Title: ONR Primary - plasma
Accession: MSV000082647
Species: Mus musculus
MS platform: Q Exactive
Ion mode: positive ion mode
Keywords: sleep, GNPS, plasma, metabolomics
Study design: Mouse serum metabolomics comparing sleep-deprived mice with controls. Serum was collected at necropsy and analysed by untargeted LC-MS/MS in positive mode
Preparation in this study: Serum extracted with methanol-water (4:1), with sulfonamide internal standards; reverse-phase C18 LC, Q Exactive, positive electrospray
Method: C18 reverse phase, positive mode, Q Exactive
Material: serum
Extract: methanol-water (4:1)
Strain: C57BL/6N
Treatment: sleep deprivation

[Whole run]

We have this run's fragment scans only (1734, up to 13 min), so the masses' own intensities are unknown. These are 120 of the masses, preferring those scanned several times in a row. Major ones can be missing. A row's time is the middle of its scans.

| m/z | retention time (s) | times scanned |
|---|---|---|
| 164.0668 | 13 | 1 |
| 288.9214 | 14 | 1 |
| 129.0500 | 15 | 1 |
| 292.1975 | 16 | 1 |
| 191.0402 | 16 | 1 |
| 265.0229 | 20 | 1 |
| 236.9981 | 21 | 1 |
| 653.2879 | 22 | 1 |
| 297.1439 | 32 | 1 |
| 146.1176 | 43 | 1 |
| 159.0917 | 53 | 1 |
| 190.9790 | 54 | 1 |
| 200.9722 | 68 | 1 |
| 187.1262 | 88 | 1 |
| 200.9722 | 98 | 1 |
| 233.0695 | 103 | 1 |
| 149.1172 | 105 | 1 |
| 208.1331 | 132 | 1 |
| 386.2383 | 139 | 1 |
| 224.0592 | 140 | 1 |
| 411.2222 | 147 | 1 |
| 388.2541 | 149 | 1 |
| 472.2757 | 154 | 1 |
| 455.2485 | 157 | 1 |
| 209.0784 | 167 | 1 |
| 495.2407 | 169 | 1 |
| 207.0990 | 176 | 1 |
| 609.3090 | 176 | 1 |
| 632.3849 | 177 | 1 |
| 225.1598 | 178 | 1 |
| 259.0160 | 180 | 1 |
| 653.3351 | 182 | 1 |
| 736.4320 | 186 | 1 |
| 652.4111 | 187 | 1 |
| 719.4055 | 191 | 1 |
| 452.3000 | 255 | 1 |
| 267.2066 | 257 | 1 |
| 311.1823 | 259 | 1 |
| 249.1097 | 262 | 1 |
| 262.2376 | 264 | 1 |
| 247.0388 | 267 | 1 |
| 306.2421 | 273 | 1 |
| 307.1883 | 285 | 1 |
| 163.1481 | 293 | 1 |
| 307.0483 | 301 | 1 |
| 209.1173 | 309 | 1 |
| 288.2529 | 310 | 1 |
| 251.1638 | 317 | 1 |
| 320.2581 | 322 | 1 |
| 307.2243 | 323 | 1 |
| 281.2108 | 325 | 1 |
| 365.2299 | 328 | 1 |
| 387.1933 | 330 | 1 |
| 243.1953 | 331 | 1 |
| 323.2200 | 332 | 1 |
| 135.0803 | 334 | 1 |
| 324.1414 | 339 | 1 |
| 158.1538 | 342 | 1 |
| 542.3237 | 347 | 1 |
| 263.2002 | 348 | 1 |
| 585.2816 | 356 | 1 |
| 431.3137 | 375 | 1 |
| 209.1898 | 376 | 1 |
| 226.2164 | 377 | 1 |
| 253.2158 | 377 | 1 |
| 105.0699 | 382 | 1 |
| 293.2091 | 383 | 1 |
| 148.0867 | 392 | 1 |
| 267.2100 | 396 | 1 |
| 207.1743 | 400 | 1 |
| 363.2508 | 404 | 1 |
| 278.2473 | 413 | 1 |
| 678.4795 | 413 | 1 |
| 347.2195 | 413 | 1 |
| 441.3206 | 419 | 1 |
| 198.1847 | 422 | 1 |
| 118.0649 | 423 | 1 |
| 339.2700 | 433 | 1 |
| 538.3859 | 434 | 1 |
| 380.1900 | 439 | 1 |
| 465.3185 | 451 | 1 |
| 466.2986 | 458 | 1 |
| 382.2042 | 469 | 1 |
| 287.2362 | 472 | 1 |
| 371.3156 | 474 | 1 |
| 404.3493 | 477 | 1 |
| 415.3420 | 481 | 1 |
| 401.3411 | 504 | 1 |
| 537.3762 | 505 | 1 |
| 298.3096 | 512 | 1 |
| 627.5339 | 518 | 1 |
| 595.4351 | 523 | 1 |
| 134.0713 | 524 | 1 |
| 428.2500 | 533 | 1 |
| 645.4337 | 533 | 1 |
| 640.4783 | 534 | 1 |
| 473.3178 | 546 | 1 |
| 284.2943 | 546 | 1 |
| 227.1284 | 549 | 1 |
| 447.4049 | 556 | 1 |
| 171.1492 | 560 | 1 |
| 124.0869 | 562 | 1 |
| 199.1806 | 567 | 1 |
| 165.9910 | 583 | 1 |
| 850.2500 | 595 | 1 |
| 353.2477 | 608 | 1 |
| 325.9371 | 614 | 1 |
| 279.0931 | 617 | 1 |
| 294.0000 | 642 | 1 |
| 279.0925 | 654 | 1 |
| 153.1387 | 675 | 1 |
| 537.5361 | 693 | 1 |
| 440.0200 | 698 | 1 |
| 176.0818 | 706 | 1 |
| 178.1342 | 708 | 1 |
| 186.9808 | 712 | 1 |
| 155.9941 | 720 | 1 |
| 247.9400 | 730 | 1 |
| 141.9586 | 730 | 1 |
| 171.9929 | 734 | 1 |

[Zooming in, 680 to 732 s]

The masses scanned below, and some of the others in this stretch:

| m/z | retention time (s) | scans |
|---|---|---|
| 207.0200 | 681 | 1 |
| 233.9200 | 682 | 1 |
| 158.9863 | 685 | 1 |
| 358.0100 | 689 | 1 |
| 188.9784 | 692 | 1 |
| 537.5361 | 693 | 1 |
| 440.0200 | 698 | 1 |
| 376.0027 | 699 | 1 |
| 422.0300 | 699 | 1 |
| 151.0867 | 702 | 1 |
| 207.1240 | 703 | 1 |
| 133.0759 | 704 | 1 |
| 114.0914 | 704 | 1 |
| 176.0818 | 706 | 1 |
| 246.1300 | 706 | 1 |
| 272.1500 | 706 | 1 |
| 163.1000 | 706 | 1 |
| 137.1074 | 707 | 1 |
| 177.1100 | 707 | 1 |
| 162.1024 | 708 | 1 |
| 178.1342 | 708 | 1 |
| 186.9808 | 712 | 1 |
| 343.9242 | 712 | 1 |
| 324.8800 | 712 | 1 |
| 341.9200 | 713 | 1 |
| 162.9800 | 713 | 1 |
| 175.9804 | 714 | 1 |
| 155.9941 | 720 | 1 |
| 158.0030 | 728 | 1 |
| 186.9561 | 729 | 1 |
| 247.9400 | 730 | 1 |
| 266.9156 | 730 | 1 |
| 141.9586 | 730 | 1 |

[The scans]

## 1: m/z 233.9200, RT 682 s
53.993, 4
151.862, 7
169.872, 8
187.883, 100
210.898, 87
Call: Likely inorganic or metal-containing ion.

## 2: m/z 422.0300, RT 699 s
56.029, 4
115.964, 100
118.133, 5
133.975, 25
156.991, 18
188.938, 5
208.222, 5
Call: Likely inorganic or metal-containing ion.

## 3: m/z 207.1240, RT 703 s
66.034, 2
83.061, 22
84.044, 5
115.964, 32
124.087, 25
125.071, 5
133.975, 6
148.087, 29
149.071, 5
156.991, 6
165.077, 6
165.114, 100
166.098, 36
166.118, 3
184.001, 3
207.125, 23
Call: Ion formula C10H15N4O+; adduct and structure open.
Peak formulas, by exact mass:
207.125 precursor
166.098 C8H12N3O+
165.114 C8H13N4+
165.077 C7H9N4O+
149.071 C8H9N2O+
148.087 C8H10N3+
125.071 C6H9N2O+
124.087 C6H10N3+
84.044 C4H6NO+
83.061 C4H7N2+

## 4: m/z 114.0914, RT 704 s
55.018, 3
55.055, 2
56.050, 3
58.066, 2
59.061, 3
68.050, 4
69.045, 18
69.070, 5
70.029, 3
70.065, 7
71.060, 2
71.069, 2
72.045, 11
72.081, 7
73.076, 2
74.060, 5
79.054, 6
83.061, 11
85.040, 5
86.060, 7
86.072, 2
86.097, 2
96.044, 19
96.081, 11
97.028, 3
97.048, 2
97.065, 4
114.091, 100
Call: Likely formula C6H11NO ([M+H]+, ion C6H12NO+).
Peak formulas, by exact mass:
114.091 precursor
97.065 C6H9O+
96.081 C6H10N+
86.097 C5H12N+
86.060 C4H8NO+
79.054 C6H7+
74.060 C3H8NO+
72.081 C4H10N+
72.045 C3H6NO+
70.065 C4H8N+
70.029 C3H4NO+
69.070 C5H9+
68.050 C4H6N+
58.066 C3H8N+
56.050 C3H6N+
55.055 C4H7+
55.018 C3H3O+
Candidates for C6H11NO [M+H]+, with the chance of each:
Caprolactam, OC1=NCCCCC1 0.24
3-iminohexan-2-one, CCCC(=N)C(C)=O 0.11
1-imino-4-methylpentan-2-one, CC(C)CC(=O)C=N 0.03
other 0.62

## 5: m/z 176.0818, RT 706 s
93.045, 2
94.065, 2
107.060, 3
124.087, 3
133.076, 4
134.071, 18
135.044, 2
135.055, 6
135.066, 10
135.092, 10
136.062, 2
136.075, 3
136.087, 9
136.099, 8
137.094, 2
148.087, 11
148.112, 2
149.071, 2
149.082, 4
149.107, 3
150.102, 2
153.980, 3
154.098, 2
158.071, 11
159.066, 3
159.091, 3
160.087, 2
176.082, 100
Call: Ion formula C9H10N3O+; adduct and structure open.
Peak formulas, by exact mass:
176.082 precursor
158.071 C9H8N3+
149.071 C8H9N2O+
148.087 C8H10N3+
136.075 C8H10NO+
135.055 C7H7N2O+
134.071 C7H8N3+
133.076 C8H9N2+
107.060 C6H7N2+
94.065 C6H8N+
93.045 C5H5N2+

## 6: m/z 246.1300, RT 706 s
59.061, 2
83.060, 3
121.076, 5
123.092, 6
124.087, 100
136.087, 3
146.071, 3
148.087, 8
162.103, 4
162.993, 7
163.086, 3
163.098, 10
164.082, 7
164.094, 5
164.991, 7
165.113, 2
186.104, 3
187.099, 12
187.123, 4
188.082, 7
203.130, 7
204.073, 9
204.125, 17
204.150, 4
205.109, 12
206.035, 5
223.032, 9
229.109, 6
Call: No confident match or formula.

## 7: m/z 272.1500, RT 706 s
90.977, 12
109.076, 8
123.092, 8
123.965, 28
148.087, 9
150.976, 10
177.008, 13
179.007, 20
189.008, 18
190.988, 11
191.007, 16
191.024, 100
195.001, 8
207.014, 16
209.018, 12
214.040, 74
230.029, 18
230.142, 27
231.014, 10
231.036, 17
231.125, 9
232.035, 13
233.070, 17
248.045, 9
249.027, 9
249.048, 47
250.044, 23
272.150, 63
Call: Ion formula probably C14H18N5O+. This ion alone may not settle the call. Much of the strong signal is not assigned to this ion.

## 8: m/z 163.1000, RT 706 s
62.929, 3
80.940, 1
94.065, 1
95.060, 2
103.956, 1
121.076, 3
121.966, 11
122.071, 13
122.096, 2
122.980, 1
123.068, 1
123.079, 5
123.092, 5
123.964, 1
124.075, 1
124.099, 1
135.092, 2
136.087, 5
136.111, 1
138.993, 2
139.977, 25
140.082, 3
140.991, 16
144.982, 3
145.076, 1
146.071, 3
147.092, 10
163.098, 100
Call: Ion formula probably C8H11N4+.

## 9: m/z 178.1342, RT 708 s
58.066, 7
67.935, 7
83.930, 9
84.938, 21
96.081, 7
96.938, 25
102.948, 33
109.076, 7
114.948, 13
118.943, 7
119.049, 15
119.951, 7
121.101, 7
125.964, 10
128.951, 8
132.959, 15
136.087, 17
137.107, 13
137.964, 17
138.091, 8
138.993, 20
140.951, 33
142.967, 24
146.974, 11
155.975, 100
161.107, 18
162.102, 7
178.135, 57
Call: Ion formula probably C10H16N3+. This ion alone may not settle the call.

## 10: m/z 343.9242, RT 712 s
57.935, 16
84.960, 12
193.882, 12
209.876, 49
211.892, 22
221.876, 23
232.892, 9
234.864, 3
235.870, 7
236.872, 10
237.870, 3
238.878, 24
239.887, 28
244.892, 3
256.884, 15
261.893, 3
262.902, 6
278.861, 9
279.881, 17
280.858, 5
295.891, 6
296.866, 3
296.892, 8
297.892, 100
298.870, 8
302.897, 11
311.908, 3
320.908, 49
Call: Likely inorganic or metal-containing ion.

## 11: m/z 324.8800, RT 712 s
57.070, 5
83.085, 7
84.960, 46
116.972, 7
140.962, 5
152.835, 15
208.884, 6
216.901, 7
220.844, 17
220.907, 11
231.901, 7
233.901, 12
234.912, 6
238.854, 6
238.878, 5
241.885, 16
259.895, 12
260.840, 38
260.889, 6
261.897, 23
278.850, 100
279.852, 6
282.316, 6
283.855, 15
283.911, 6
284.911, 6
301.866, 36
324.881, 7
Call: Likely inorganic or metal-containing ion.

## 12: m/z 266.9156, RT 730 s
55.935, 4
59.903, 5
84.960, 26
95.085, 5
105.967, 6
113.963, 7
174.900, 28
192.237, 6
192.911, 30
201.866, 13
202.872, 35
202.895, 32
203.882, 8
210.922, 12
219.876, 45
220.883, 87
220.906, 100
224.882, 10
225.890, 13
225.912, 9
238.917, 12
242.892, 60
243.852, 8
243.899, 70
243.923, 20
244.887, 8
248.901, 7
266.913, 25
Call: Likely inorganic or metal-containing ion.

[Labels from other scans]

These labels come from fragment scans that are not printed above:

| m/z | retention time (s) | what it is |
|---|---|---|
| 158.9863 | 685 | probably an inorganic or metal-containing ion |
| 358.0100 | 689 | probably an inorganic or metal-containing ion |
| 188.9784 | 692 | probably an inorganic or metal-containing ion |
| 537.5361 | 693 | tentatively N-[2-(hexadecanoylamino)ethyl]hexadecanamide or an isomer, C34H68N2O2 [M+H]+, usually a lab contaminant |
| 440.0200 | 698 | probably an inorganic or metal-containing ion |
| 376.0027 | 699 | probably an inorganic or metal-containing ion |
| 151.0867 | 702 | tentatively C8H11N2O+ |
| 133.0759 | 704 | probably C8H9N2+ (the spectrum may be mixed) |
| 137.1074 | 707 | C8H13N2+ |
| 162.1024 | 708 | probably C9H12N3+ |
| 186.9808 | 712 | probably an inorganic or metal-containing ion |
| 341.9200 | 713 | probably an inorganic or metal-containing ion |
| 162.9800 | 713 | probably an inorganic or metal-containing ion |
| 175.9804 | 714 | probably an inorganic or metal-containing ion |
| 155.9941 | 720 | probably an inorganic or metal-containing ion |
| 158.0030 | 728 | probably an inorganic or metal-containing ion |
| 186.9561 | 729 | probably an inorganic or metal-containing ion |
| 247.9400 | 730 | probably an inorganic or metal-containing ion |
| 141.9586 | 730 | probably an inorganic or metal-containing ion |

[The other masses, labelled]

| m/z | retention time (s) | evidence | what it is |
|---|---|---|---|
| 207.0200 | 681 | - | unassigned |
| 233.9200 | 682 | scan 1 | probably an inorganic or metal-containing ion |
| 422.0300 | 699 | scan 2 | probably an inorganic or metal-containing ion |
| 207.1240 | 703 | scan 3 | C10H15N4O+ |
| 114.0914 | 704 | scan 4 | probably C6H11NO [M+H]+ |
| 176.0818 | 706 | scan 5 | C9H10N3O+ |
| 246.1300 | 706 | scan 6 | unassigned |
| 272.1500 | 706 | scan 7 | tentatively C14H18N5O+ (the spectrum may be mixed) |
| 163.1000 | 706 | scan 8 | tentatively C8H11N4+ |
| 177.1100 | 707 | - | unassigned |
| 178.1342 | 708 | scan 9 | tentatively C10H16N3+ |
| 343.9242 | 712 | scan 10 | probably an inorganic or metal-containing ion |
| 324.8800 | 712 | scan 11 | probably an inorganic or metal-containing ion |
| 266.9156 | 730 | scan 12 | probably an inorganic or metal-containing ion |